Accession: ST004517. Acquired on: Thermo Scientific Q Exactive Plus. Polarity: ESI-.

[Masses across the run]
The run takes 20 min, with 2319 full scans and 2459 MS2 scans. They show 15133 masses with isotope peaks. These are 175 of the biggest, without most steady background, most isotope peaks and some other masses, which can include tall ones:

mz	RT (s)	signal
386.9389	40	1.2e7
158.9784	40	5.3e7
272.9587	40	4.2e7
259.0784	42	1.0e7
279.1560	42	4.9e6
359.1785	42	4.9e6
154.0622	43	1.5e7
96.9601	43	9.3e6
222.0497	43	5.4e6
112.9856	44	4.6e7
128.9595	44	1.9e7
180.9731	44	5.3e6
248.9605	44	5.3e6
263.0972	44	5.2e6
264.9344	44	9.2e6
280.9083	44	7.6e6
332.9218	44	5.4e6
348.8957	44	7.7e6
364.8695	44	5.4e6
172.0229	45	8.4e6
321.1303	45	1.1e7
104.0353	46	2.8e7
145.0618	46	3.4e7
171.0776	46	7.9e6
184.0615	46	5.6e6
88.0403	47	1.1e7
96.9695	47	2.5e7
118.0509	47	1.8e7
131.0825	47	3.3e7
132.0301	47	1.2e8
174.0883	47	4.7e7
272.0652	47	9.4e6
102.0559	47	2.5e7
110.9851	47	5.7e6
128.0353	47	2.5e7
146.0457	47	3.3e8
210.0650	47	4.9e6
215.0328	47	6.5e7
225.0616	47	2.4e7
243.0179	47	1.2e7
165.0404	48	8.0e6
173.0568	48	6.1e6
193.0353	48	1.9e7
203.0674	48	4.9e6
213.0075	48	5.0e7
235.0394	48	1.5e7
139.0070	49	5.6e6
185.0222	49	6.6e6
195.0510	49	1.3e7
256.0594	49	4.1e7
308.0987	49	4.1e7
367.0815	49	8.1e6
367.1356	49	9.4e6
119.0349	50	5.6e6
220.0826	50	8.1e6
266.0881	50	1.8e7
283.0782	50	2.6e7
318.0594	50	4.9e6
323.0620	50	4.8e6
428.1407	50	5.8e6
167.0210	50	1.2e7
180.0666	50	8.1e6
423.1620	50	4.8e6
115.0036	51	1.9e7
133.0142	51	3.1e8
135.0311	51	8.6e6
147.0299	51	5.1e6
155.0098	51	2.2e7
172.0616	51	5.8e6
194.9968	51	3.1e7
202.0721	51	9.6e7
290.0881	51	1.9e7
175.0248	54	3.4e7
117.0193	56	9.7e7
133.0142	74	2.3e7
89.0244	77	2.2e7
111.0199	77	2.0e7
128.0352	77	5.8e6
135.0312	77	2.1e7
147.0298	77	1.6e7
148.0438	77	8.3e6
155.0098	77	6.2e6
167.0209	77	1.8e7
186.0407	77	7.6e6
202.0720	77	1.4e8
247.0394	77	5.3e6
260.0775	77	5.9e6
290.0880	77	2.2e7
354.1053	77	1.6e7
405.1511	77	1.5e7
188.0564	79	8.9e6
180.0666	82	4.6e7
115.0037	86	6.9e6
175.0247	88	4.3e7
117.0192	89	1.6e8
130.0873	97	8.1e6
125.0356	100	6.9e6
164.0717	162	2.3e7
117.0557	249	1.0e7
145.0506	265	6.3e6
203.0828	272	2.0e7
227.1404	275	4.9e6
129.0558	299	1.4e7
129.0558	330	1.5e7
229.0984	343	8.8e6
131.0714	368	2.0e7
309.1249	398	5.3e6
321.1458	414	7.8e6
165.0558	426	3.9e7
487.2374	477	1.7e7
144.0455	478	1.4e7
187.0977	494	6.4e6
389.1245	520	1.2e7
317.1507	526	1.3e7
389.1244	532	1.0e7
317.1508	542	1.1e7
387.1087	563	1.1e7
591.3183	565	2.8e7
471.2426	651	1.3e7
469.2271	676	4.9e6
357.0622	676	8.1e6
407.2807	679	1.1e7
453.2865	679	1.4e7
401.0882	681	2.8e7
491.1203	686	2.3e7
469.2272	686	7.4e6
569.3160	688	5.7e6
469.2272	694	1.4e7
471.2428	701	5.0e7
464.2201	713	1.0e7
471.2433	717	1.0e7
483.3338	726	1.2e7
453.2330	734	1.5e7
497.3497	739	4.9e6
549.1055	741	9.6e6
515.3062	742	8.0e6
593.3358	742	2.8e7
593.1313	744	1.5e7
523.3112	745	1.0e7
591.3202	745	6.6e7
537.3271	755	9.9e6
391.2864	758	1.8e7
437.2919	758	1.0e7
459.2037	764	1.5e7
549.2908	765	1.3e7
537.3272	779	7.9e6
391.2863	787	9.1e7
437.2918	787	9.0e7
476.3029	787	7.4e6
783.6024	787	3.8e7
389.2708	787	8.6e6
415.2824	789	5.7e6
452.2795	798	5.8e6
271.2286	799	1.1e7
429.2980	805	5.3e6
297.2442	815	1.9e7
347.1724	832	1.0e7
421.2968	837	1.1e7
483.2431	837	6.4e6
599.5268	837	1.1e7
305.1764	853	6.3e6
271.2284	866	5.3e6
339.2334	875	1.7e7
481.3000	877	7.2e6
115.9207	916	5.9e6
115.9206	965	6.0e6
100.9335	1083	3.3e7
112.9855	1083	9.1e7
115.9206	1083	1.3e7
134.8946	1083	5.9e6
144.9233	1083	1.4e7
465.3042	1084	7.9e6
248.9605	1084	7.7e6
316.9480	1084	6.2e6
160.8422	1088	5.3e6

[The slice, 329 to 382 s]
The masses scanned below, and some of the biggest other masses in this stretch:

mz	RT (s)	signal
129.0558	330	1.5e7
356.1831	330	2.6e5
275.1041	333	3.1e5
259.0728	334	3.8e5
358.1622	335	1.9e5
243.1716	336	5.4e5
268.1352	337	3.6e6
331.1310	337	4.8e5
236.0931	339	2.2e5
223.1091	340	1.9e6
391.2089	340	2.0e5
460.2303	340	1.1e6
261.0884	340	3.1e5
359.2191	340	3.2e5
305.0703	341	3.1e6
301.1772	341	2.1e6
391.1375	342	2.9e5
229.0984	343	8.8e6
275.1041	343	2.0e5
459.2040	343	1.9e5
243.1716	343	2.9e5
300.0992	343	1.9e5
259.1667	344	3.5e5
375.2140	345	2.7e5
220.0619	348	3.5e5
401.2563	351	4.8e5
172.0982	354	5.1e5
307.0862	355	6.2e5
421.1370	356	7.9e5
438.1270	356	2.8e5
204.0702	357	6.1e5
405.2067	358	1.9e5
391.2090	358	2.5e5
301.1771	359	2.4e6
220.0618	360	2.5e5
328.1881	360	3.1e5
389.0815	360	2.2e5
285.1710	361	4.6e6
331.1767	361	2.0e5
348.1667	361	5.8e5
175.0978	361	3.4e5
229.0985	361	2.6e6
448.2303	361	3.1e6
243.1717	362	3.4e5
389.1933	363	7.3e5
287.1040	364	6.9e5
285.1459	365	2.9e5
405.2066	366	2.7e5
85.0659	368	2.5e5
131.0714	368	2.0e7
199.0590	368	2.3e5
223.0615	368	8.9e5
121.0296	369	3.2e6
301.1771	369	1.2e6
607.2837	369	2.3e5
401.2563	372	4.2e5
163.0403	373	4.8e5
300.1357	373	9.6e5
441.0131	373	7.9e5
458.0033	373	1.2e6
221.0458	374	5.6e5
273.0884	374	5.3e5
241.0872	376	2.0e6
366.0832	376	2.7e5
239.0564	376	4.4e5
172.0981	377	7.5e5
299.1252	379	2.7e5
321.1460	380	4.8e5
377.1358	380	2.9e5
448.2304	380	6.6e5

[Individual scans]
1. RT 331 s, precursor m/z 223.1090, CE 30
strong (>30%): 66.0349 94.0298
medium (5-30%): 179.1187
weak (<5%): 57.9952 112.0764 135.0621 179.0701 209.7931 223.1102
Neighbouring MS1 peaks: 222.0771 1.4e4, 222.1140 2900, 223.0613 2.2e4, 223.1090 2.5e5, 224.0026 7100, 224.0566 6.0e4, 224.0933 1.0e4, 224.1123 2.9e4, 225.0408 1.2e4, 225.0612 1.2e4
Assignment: Ion C11H15N2O3-, likely [M-H]- of C11H16N2O3; structure open.
Peak assignments: 66.0349 C4H4N- | 94.0298 C5H4NO- | 179.1187 C10H15N2O- loss of CO2 | 223.1102 precursor
Possible structures for C11H16N2O3 [M-H]- (probability): 2-amino-6-(2-formylpyrrol-1-yl)hexanoic acid, NC(CCCCn1cccc1C=O)C(=O)O, p=11% | none of these, p=89%

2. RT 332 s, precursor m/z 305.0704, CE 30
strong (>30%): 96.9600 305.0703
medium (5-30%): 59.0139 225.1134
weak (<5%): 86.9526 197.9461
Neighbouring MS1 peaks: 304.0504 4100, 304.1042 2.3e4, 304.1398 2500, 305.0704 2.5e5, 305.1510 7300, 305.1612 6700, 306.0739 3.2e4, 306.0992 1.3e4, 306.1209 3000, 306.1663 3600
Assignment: Ion C12H17O7S-, likely [M-H]- of C12H18O7S; structure open.
Peak assignments: 59.0139 C2H3O2- | 96.9600 HO4S- | 225.1134 C12H17O4- loss of SO3 | 305.0703 precursor

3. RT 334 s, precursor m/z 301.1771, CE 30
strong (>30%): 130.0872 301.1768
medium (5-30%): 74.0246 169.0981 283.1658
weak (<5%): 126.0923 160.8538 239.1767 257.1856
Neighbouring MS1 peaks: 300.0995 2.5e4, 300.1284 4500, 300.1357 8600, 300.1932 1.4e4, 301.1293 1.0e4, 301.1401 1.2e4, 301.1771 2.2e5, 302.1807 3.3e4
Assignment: Ion C14H25N2O5-, likely [M-H]- of C14H26N2O5; structure open. Likely class: Carboxylic acids and derivatives.
Peak assignments: 74.0246 C2H4NO2- | 130.0872 C6H12NO2- | 169.0981 C8H13N2O2- | 283.1658 C14H23N2O4- loss of H2O | 301.1768 precursor

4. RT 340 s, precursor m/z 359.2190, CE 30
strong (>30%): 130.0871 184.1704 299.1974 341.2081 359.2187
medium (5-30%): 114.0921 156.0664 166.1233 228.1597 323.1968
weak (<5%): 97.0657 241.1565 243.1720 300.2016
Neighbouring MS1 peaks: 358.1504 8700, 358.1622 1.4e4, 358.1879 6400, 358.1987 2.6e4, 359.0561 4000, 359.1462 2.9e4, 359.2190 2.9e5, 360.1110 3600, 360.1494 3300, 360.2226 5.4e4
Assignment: The ion is C17H31N2O6-. Likely class: Carboxylic acids and derivatives.
Peak assignments: 114.0921 C6H12NO- | 130.0871 C6H12NO2- | 156.0664 C7H10NO3- | 166.1233 C10H16NO- | 184.1704 C11H22NO- | 228.1597 C12H22NO3- | 241.1565 C12H21N2O3- | 299.1974 C15H27N2O4- loss of C2H4O2 | 323.1968 C17H27N2O4- loss of 2 H2O | 341.2081 C17H29N2O5- loss of H2O | 359.2187 precursor

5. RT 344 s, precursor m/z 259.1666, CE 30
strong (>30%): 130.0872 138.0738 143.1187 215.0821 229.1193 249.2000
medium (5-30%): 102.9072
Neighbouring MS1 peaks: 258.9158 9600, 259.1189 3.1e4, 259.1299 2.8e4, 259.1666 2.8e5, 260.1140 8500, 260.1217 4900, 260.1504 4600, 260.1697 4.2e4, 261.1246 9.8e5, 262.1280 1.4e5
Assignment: Ion formula probably C12H23N2O4-.
Peak assignments: 130.0872 C6H12NO2- | 143.1187 C7H15N2O- | 229.1193 C10H17N2O4- loss of C2H6
Possible structures for C12H24N2O4 [M-H]- (probability): 2-(4-methoxybutylcarbamoylamino)-3-methylpentanoic acid, CCC(C)C(NC(=O)NCCCCOC)C(=O)O, p=4% | CCC(C)C(NC(=O)C(N)C(O)C(C)C)C(=O)O (in silico), p=4% | CCC(C)C(NC(=O)NC(C)CCOC)C(=O)O, p=4% | none of these, p=88%

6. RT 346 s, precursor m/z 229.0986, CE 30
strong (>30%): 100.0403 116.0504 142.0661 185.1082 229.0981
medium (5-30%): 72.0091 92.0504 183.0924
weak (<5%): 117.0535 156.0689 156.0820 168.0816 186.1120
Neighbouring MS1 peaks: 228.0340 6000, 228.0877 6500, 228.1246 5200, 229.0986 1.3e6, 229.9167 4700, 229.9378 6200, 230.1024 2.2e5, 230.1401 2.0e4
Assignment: Tetrahydroharman-3-carboxylic acid, C13H14N2O2, [M-H]-, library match (level 2). SMILES CC1NC(C(=O)O)Cc2c1[nH]c1ccccc21.
Peak assignments: 72.0091 C2H2NO2- | 92.0504 C6H6N- | 100.0403 C4H6NO2- | 116.0504 C8H6N- | 142.0661 C10H8N- loss of C3H5NO2 | 156.0820 C11H10N- loss of C2H3NO2 | 168.0816 C12H10N- loss of CH3NO2 | 183.0924 C12H11N2- loss of CH2O2 | 185.1082 C12H13N2- loss of CO2 | 229.0981 precursor

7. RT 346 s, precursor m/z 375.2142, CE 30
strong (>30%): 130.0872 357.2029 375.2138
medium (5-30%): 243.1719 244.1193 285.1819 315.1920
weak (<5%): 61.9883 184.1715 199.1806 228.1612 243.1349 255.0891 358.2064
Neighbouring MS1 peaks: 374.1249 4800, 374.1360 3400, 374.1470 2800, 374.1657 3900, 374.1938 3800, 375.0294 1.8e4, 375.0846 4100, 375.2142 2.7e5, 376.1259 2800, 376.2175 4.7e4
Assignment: Ion C17H31N2O7-, likely [M-H]- of C17H32N2O7; structure open. Likely class: Carboxylic acids and derivatives.
Peak assignments: 130.0872 C6H12NO2- | 184.1715 C11H22NO- | 228.1612 C12H22NO3- | 243.1349 C11H19N2O4- | 243.1719 C12H23N2O3- | 244.1193 C11H18NO5- | 285.1819 C14H25N2O4- loss of C3H6O3 | 315.1920 C15H27N2O5- loss of C2H4O2 | 357.2029 C17H29N2O6- loss of H2O | 375.2138 precursor

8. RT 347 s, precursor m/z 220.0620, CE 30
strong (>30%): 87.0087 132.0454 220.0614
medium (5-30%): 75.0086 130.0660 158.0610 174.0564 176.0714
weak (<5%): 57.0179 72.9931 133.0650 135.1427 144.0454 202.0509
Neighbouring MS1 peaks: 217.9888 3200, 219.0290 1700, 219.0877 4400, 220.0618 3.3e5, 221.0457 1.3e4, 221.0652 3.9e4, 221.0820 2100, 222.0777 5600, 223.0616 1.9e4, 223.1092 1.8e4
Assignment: The ion is C11H10NO4-.
Peak assignments: 75.0086 C2H3O3- | 87.0087 C3H3O3- | 130.0660 C9H8N- loss of C2H2O4 | 132.0454 C8H6NO- loss of C3H4O3 | 158.0610 C10H8NO- loss of CH2O3 | 174.0564 C10H8NO2- loss of CH2O2 | 176.0714 C10H10NO2- loss of CO2 | 202.0509 C11H8NO3- loss of H2O | 220.0614 precursor

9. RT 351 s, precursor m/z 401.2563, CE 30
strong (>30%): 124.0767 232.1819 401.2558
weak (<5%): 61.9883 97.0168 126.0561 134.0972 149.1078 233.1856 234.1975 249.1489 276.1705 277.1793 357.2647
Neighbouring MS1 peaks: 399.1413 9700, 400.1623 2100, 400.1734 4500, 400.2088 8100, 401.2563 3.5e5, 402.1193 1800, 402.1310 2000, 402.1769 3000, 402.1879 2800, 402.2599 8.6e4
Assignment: Ion formula probably C22H33N4O3-.
Peak assignments: 124.0767 C7H10NO- | 134.0972 C9H12N- | 149.1078 C9H13N2- | 232.1819 C14H22N3- | 234.1975 C14H24N3- | 249.1489 C15H21O3- | 276.1705 C15H22N3O2- | 277.1793 C15H23N3O2-• | 357.2647 C21H33N4O- loss of CO2 | 401.2558 precursor

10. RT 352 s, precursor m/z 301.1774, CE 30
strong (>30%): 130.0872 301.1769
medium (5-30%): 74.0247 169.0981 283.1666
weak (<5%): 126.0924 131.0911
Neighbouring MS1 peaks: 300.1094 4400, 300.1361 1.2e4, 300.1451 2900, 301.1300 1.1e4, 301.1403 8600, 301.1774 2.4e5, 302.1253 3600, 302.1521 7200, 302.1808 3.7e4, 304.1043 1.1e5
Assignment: Ion C14H25N2O5-, likely [M-H]- of C14H26N2O5; structure open. Likely class: Carboxylic acids and derivatives.
Peak assignments: 74.0247 C2H4NO2- | 130.0872 C6H12NO2- | 169.0981 C8H13N2O2- | 283.1666 C14H23N2O4- loss of H2O | 301.1769 precursor

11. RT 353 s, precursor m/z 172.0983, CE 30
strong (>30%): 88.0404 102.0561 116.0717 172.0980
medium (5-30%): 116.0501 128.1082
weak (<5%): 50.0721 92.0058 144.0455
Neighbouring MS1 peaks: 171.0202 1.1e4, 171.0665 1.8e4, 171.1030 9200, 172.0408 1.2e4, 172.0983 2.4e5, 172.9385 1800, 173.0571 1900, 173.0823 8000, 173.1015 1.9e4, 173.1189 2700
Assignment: Ion C8H14NO3-, likely [M-H]- of C8H15NO3; structure open. Likely class: Carboxylic acids and derivatives.
Peak assignments: 88.0404 C3H6NO2- loss of C5H8O | 102.0561 C4H8NO2- loss of C4H6O | 116.0717 C5H10NO2- loss of C3H4O | 128.1082 C7H14NO- loss of CO2 | 172.0980 precursor
Possible structures for C8H15NO3 [M-H]- (probability): 3-methyl-2-(propanoylamino)butanoic acid, CCC(=O)NC(C(=O)O)C(C)C, p=32% | none of these, p=68%

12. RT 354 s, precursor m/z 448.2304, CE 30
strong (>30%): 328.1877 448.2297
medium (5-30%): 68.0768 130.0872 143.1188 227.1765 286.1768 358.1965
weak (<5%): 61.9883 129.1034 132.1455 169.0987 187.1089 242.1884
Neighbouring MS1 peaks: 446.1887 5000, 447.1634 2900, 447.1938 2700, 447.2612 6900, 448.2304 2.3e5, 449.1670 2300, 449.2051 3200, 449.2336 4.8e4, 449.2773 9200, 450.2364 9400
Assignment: Ion C19H34N3O9-, likely [M-H]- of C19H35N3O9; structure open. Likely class: Carboxylic acids and derivatives.
Peak assignments: 129.1034 C6H13N2O- | 130.0872 C6H12NO2- | 143.1188 C7H15N2O- | 169.0987 C8H13N2O2- | 187.1089 C8H15N2O3- | 227.1765 C12H23N2O2- | 286.1768 C13H24N3O4- | 328.1877 C15H26N3O5- | 358.1965 C16H28N3O6- loss of C3H6O3 | 448.2297 precursor

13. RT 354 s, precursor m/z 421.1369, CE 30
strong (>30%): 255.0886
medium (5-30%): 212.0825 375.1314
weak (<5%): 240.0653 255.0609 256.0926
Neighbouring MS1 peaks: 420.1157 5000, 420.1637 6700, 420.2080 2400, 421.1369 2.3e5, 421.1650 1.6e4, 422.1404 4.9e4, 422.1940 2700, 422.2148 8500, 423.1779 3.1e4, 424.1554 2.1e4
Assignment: The ion is C18H21N4O8-. Likely class: Pteridines and derivatives.
Peak assignments: 212.0825 C12H10N3O- | 255.0886 C13H11N4O2- | 375.1314 C17H19N4O6- loss of CH2O2

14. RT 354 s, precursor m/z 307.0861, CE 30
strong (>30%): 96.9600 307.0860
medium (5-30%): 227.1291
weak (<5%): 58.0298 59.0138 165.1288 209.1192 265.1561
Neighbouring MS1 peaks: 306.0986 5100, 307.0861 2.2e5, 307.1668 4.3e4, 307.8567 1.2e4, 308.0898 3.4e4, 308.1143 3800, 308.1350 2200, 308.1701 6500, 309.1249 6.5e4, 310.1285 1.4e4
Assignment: Ion C12H19O7S-, likely [M-H]- of C12H20O7S; structure open.
Peak assignments: 96.9600 HO4S- | 227.1291 C12H19O4- loss of SO3 | 307.0860 precursor
Possible structures for C12H20O7S [M-H]- (probability): 11-sulfooxy-9,10-dihydrojasmonic acid, CC(CCCC1C(=O)CCC1CC(=O)O)OS(=O)(=O)O, p=12% | 12-sulfooxy-9,10-dihydrojasmonic acid, O=C(O)CC1CCC(=O)C1CCCCCOS(=O)(=O)O, p=6% | none of these, p=82%

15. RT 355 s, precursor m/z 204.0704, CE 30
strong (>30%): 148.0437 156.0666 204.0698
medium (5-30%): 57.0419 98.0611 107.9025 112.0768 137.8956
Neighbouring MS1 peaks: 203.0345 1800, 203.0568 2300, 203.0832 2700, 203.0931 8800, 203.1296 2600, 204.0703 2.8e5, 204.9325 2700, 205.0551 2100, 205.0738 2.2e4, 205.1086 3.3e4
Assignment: The ion is C8H14NO3S-. Likely class: Carboxylic acids and derivatives.
Peak assignments: 98.0611 C5H8NO- | 112.0768 C6H10NO- loss of C2H4O2S | 148.0437 C5H10NO2S- loss of C3H4O | 156.0666 C7H10NO3- loss of CH4S | 204.0698 precursor

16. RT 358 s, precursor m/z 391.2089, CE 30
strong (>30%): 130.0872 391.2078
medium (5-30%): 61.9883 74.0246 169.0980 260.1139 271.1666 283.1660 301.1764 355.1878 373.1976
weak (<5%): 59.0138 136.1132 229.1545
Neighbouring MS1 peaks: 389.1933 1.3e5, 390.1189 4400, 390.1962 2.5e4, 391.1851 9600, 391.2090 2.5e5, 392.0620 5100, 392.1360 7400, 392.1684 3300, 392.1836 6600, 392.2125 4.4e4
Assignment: Ion C17H31N2O8-, likely [M-H]- of C17H32N2O8; structure open. Likely class: Carboxylic acids and derivatives.
Peak assignments: 74.0246 C2H4NO2- | 130.0872 C6H12NO2- | 136.1132 C9H14N- | 169.0980 C8H13N2O2- | 260.1139 C11H18NO6- | 271.1666 C13H23N2O4- | 283.1660 C14H23N2O4- | 301.1764 C14H25N2O5- loss of C3H6O3 | 355.1878 C17H27N2O6- loss of 2 H2O | 373.1976 C17H29N2O7- loss of H2O | 391.2078 precursor
Possible structures for C17H32N2O8 [M-H]- (probability): CC(C)CC(NC(=O)C(NC1(CO)OC(CO)C(O)C1O)C(C)C)C(=O)O, p=7% | CCC(C)C(NC1(CO)OCC(O)C(O)C1O)C(=O)NC(C(=O)O)C(C)C, p=4% | none of these, p=89%

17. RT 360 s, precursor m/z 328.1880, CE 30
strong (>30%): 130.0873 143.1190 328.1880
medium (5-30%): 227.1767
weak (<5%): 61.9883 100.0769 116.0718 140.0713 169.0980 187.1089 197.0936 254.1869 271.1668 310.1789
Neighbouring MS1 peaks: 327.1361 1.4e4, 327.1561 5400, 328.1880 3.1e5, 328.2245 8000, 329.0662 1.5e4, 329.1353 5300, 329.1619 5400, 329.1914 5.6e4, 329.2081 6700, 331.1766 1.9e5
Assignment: Elutes with scan 12, whose fragments include this mass, so it may be a piece broken off in the ion source. Without that clue: Ion C15H26N3O5-, likely [M-H]- of C15H27N3O5; structure open.
Peak assignments: 130.0873 C6H12NO2- | 140.0713 C7H10NO2- | 143.1190 C7H15N2O- | 187.1089 C8H15N2O3- | 197.0936 C9H13N2O3- | 227.1767 C12H23N2O2- | 254.1869 C13H24N3O2- loss of C2H2O3 | 328.1880 precursor

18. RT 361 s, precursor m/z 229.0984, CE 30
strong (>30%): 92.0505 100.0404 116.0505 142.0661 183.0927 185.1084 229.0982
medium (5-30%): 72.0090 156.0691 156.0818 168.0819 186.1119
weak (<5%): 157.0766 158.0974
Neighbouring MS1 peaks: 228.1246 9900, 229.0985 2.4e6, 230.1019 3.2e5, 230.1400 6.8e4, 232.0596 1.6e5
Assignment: Tetrahydroharman-3-carboxylic acid, C13H14N2O2, [M-H]-, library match (level 2). SMILES CC1NC(C(=O)O)Cc2c1[nH]c1ccccc21.
Peak assignments: 72.0090 C2H2NO2- | 92.0505 C6H6N- | 100.0404 C4H6NO2- | 116.0505 C8H6N- | 142.0661 C10H8N- loss of C3H5NO2 | 156.0818 C11H10N- loss of C2H3NO2 | 157.0766 C10H9N2- loss of C3H4O2 | 158.0974 C11H12N- loss of C2HNO2 | 168.0819 C12H10N- loss of CH3NO2 | 183.0927 C12H11N2- loss of CH2O2 | 185.1084 C12H13N2- loss of CO2 | 229.0982 precursor

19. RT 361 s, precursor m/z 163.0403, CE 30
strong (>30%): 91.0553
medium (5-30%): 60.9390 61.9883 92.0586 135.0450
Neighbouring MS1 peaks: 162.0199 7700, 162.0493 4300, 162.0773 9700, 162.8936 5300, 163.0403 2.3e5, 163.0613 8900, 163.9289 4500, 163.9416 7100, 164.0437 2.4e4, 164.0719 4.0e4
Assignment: Ion C9H7O3-, likely [M-H]- of C9H8O3; structure open.
Peak assignments: 91.0553 C7H7- loss of C2O3 | 135.0450 C8H7O2- loss of CO
Possible structures for C9H8O3 [M-H]- (probability): Phenylpyruvic acid, O=C(O)C(=O)Cc1ccccc1, p=25% | hydroxy cinnamate, O=C(C=Cc1ccccc1)OO, p=4% | none of these, p=71%

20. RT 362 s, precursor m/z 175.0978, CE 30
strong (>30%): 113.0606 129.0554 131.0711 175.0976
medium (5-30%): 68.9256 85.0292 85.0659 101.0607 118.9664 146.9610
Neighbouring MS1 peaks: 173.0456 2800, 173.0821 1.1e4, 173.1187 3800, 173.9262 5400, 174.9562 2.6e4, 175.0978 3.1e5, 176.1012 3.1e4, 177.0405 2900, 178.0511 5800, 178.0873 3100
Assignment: The ion is C8H15O4-.
Peak assignments: 85.0292 C4H5O2- loss of C4H10O2 | 85.0659 C5H9O- loss of C3H6O3 | 101.0607 C5H9O2- loss of C3H6O2 | 113.0606 C6H9O2- loss of C2H6O2 | 129.0554 C6H9O3- loss of C2H6O | 131.0711 C6H11O3- loss of C2H4O | 175.0976 precursor

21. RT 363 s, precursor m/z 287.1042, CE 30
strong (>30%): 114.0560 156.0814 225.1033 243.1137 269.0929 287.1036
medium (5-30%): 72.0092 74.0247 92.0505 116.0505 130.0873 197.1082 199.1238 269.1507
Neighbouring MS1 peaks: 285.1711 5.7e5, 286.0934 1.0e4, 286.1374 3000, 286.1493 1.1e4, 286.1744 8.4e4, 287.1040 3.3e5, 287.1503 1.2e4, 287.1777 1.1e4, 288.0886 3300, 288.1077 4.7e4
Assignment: Ion C15H15N2O4-, likely [M-H]- of C15H16N2O4; structure open.
Peak assignments: 72.0092 C2H2NO2- | 74.0247 C2H4NO2- | 92.0505 C6H6N- | 114.0560 C5H8NO2- | 116.0505 C8H6N- | 156.0814 C11H10N- | 197.1082 C13H13N2- loss of C2H2O4 | 199.1238 C13H15N2- loss of C2O4 | 225.1033 C14H13N2O- loss of CH2O3 | 243.1137 C14H15N2O2- loss of CO2 | 269.0929 C15H13N2O3- loss of H2O | 287.1036 precursor
Possible structures for C15H16N2O4 [M-H]- (probability): O=C(O)CCC1NC(C(=O)O)Cc2c1[nH]c1ccccc21, p=35% | CC1(CC(=O)O)NC(C(=O)O)Cc2c1[nH]c1ccccc21 (in silico), p=3% | none of these, p=62%

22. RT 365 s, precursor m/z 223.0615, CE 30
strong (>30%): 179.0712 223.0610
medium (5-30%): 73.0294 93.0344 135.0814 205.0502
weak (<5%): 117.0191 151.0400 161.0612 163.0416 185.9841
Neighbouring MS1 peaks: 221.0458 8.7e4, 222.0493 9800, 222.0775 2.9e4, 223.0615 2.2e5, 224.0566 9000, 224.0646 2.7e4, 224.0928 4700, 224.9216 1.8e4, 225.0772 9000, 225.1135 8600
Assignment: Ion C11H11O5-, likely [M-H]- of C11H12O5; structure open. Likely class: Phenylpropanoic acids.
Peak assignments: 73.0294 C3H5O2- | 93.0344 C6H5O- | 117.0191 C4H5O4- | 135.0814 C9H11O- loss of C2O4 | 151.0400 C8H7O3- loss of C3H4O2 | 161.0612 C10H9O2- loss of CH2O3 | 179.0712 C10H11O3- loss of CO2 | 205.0502 C11H9O4- loss of H2O | 223.0610 precursor
Possible structures for C11H12O5 [M-H]- (probability): 2-[(4-hydroxyphenyl)methyl]butanedioic acid, O=C(O)CC(Cc1ccc(O)cc1)C(=O)O (in silico), p=21% | 2-(4-hydroxyphenyl)pentanedioic acid, O=C(O)CCC(C(=O)O)c1ccc(O)cc1, p=4% | Trinexapac, O=C1CC(C(=O)O)CC(=O)C1=C(O)C1CC1, p=3% | none of these, p=72%

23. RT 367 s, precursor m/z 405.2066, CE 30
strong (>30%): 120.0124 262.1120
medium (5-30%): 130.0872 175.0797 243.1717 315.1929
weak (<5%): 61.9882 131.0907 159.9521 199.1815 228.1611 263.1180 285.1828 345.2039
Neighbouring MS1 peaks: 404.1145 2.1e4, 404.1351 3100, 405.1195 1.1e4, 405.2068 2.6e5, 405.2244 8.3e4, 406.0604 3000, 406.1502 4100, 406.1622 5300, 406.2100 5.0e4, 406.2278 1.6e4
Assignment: Ion formula probably C18H33N2O6S-.
Peak assignments: 120.0124 C3H6NO2S- | 130.0872 C6H12NO2- | 175.0797 C8H15O2S- | 243.1717 C12H23N2O3- | 262.1120 C11H20NO4S- | 315.1929 C15H27N2O5- loss of C3H6OS

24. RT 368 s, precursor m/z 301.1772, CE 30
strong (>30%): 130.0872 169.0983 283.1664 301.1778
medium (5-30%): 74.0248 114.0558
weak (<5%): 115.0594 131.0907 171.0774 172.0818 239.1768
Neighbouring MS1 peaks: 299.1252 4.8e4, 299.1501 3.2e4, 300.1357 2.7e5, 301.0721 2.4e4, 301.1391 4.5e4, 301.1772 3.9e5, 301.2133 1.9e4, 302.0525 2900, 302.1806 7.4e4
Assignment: Ion C14H25N2O5-, likely [M-H]- of C14H26N2O5; structure open. Likely class: Carboxylic acids and derivatives.
Peak assignments: 74.0248 C2H4NO2- | 114.0558 C5H8NO2- | 130.0872 C6H12NO2- | 169.0983 C8H13N2O2- | 283.1664 C14H23N2O4- loss of H2O | 301.1778 precursor

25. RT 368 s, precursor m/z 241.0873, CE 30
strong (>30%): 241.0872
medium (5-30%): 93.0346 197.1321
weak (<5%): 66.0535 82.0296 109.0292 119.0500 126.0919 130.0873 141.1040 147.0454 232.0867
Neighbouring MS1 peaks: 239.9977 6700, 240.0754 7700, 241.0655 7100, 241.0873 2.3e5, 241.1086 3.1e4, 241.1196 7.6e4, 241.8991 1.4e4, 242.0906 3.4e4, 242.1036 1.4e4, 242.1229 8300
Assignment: Ion C15H13O3-, likely [M-H]- of C15H14O3; structure open.
Peak assignments: 93.0346 C6H5O- | 109.0292 C6H5O2- | 119.0500 C8H7O- | 147.0454 C9H7O2- loss of C6H6O | 241.0872 precursor

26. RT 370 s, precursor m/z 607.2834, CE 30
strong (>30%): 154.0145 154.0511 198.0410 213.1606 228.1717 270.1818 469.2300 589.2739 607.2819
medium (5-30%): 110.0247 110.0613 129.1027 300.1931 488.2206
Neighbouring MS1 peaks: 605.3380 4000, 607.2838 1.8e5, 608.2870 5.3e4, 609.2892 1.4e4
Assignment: Formula candidates: C25H43N4O13- 0.62. If right, neutral C25H44N4O13, [M-H]-. If C25H43N4O13-: fragment formulas: 589.2739 C25H41N4O12-, 300.1931 C14H26N3O4-, 270.1818 C13H24N3O3-, 228.1717 C11H22N3O2-, 213.1606 C11H21N2O2-, 198.0410 C8H8NO5-, 154.0511 C7H8NO3-, 154.0145 C6H4NO4-, 129.1027 C6H13N2O-, 110.0613 C6H8NO-, 110.0247 C5H4NO2-. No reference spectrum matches.

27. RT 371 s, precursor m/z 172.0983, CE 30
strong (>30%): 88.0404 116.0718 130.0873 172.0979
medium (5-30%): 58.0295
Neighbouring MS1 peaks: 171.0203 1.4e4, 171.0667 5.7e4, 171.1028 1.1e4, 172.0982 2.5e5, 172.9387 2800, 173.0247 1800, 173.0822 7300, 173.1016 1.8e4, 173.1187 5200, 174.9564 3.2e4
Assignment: Ion C8H14NO3-, likely [M-H]- of C8H15NO3; structure open.
Peak assignments: 58.0295 C2H4NO- | 88.0404 C3H6NO2- loss of C5H8O | 116.0718 C5H10NO2- loss of C3H4O | 130.0873 C6H12NO2- loss of C2H2O | 172.0979 precursor
Possible structures for C8H15NO3 [M-H]- (probability): 3-methyl-2-(propanoylamino)butanoic acid, CCC(=O)NC(C(=O)O)C(C)C, p=14% | none of these, p=86%

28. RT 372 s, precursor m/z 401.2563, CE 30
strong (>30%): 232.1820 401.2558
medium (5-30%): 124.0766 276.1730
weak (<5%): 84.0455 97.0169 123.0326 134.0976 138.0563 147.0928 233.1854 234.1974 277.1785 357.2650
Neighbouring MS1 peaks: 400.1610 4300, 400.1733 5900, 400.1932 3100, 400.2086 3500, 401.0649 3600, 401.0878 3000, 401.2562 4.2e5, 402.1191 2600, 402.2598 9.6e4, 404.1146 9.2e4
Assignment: Ion formula probably C22H33N4O3-.
Peak assignments: 124.0766 C7H10NO- | 138.0563 C7H8NO2- | 232.1820 C14H22N3- | 234.1974 C14H24N3- | 276.1730 C17H24O3-• | 357.2650 C21H33N4O- loss of CO2 | 401.2558 precursor

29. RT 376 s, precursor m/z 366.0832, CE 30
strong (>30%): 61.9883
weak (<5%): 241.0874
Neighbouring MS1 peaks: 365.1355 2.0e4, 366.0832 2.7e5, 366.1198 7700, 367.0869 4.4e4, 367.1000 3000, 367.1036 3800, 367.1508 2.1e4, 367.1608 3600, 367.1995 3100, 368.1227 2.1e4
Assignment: Ion formula probably C16H16NO9-.
Peak assignments: 241.0874 C15H13O3-

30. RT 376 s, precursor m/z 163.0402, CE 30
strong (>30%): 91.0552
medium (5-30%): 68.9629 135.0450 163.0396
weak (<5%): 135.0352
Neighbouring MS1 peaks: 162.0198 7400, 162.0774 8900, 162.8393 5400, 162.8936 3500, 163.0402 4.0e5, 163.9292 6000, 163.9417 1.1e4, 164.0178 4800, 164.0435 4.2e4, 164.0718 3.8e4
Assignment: Ion C9H7O3-, likely [M-H]- of C9H8O3; structure open.
Peak assignments: 91.0552 C7H7- loss of C2O3 | 135.0450 C8H7O2- loss of CO | 163.0396 precursor

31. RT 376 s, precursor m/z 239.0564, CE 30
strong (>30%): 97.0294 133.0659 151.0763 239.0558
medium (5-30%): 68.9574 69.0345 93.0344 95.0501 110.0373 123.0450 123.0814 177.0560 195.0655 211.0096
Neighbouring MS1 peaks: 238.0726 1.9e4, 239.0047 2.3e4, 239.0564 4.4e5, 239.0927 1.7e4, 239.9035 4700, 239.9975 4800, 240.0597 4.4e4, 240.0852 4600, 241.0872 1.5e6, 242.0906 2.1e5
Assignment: Ion C11H11O6-, likely [M-H]- of C11H12O6; structure open.
Peak assignments: 69.0345 C4H5O- | 93.0344 C6H5O- | 95.0501 C6H7O- | 97.0294 C5H5O2- | 110.0373 C6H6O2-• | 123.0450 C7H7O2- | 123.0814 C8H11O- | 133.0659 C9H9O- | 151.0763 C9H11O2- loss of C2O4 | 177.0560 C10H9O3- loss of CH2O3 | 195.0655 C10H11O4- loss of CO2 | 239.0558 precursor

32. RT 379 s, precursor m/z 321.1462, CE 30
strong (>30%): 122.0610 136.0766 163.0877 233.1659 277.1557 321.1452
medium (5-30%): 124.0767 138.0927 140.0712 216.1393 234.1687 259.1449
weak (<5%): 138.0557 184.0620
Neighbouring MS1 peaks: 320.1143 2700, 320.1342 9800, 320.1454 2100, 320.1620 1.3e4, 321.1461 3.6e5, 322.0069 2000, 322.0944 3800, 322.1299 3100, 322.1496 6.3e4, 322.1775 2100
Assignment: Ion C16H21N2O5-, likely [M-H]- of C16H22N2O5; structure open.
Peak assignments: 122.0610 C7H8NO- | 124.0767 C7H10NO- | 136.0766 C8H10NO- | 138.0927 C8H12NO- | 140.0712 C7H10NO2- | 163.0877 C9H11N2O- | 184.0620 C8H10NO4- | 216.1393 C14H18NO- | 233.1659 C14H21N2O- loss of C2O4 | 259.1449 C15H19N2O2- loss of CH2O3 | 277.1557 C15H21N2O3- loss of CO2 | 321.1452 precursor

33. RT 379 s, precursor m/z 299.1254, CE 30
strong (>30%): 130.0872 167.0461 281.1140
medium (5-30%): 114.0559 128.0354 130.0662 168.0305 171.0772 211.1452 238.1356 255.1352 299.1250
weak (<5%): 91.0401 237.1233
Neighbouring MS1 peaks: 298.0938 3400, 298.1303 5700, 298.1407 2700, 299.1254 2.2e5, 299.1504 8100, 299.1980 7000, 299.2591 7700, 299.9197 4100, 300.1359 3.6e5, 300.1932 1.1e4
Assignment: Ion C13H19N2O6-, likely [M-H]- of C13H20N2O6; structure open. Likely class: Carboxylic acids and derivatives.
Peak assignments: 114.0559 C5H8NO2- | 128.0354 C5H6NO3- | 130.0662 C9H8N- | 130.0872 C6H12NO2- | 167.0461 C7H7N2O3- | 168.0305 C7H6NO4- | 171.0772 C7H11N2O3- | 211.1452 C11H19N2O2- loss of C2O4 | 237.1233 C12H17N2O3- loss of CH2O3 | 255.1352 C12H19N2O4- loss of CO2 | 281.1140 C13H17N2O5- loss of H2O | 299.1250 precursor

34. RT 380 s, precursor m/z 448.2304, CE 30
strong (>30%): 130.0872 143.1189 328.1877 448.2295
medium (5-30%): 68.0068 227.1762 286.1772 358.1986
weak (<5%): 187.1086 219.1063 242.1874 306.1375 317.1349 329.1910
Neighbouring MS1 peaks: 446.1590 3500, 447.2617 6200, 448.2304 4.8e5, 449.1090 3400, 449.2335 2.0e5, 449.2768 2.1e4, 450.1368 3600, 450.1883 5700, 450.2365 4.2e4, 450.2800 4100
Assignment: Ion C19H34N3O9-, likely [M-H]- of C19H35N3O9; structure open. Likely class: Carboxylic acids and derivatives.
Peak assignments: 130.0872 C6H12NO2- | 143.1189 C7H15N2O- | 187.1086 C8H15N2O3- | 227.1762 C12H23N2O2- | 242.1874 C12H24N3O2- | 286.1772 C13H24N3O4- | 317.1349 C13H21N2O7- | 328.1877 C15H26N3O5- | 358.1986 C16H28N3O6- loss of C3H6O3 | 448.2295 precursor

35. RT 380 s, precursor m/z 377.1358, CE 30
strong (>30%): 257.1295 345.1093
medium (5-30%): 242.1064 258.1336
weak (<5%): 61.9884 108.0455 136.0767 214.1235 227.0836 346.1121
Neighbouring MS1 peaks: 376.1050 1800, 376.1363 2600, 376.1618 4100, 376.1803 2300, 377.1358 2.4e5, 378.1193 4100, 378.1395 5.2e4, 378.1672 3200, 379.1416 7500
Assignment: Ion formula probably C18H21N2O7-.
Peak assignments: 108.0455 C6H6NO- | 242.1064 C14H14N2O2-• | 257.1295 C15H17N2O2- | 345.1093 C17H17N2O6- loss of CH4O

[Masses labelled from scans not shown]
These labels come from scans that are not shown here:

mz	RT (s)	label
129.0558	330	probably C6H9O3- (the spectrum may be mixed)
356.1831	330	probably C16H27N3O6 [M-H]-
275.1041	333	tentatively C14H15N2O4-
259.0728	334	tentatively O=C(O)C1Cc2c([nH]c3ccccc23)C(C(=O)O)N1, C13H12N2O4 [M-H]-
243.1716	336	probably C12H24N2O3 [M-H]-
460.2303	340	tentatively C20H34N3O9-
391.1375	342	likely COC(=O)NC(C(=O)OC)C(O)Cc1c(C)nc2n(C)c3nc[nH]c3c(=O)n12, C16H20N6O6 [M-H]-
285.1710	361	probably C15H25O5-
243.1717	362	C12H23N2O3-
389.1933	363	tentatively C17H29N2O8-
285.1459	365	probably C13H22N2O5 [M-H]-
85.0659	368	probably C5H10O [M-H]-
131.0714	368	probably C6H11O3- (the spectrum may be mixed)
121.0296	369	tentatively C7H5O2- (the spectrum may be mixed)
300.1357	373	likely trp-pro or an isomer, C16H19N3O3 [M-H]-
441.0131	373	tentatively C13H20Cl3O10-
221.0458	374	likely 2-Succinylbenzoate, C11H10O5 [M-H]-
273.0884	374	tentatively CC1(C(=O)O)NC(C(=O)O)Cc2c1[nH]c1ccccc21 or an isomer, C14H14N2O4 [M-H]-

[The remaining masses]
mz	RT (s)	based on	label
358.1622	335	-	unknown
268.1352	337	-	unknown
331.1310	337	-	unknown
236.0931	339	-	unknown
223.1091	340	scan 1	probably C11H16N2O3 [M-H]-
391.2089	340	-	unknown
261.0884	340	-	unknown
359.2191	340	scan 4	C17H31N2O6-
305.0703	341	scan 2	probably C12H18O7S [M-H]-
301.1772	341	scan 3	probably C14H26N2O5 [M-H]-
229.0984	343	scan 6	putatively Tetrahydroharman-3-carboxylic acid, C13H14N2O2 [M-H]-
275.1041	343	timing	probably [M+HCOO]- of the molecule that gives 229.0984 (putatively Tetrahydroharman-3-carboxylic acid)
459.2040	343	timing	probably [2M-H]- of the molecule that gives 229.0984 (putatively Tetrahydroharman-3-carboxylic acid)
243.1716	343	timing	probably an in-source fragment of the molecule that gives 375.2140 (C17H32N2O7)
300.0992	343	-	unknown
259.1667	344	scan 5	tentatively C12H23N2O4-
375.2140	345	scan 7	probably C17H32N2O7 [M-H]-
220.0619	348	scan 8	C11H10NO4-
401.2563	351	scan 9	tentatively C22H33N4O3-
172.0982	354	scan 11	probably C8H15NO3 [M-H]-
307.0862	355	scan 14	probably C12H20O7S [M-H]-
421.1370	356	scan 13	C18H21N4O8-
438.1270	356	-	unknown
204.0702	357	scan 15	C8H14NO3S-
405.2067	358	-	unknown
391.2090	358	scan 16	probably C17H32N2O8 [M-H]-
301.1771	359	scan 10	probably C14H26N2O5 [M-H]-
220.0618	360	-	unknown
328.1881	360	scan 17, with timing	C15H26N3O5-, probably an in-source fragment of the molecule that gives 448.2303 (C19H35N3O9)
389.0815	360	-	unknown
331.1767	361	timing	probably [M+HCOO]- of the molecule that gives 285.1710 (C15H26O5)
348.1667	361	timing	probably [M+NO3]- of the molecule that gives 285.1710 (C15H26O5)
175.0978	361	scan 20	C8H15O4-
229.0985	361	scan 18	putatively Tetrahydroharman-3-carboxylic acid, C13H14N2O2 [M-H]-
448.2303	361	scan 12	probably C19H35N3O9 [M-H]-
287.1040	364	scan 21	probably C15H16N2O4 [M-H]-
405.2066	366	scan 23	tentatively C18H33N2O6S-
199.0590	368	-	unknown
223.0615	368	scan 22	probably C11H12O5 [M-H]-
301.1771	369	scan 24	probably C14H26N2O5 [M-H]-
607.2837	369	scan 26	unknown
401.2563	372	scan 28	tentatively C22H33N4O3-
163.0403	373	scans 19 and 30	probably C9H8O3 [M-H]-
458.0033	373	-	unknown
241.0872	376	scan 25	probably C15H14O3 [M-H]-
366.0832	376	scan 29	tentatively C16H16NO9-
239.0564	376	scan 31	probably C11H12O6 [M-H]-
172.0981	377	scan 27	probably C8H15NO3 [M-H]-
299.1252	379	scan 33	probably C13H20N2O6 [M-H]-
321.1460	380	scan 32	probably C16H22N2O5 [M-H]-
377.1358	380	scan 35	tentatively C18H21N2O7-
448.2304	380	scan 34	probably C19H35N3O9 [M-H]-

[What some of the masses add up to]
- At 343 s, 3 masses probably come from one molecule, putatively Tetrahydroharman-3-carboxylic acid (C13H14N2O2): 229.0984 [M-H]-, 275.1041 [M+HCOO]- and 459.2040 [2M-H]-.
- At 345 s, 2 masses probably come from one molecule, C17H32N2O7: 375.2140 [M-H]- and 243.1716 fragment.
- At 361 s, 3 masses probably come from one molecule, C15H26O5: 285.1710 [M-H]-, 331.1767 [M+HCOO]- and 348.1667 [M+NO3]-.
- At 361 s, 2 masses probably come from one molecule, C19H35N3O9: 448.2303 [M-H]- and 328.1881 fragment.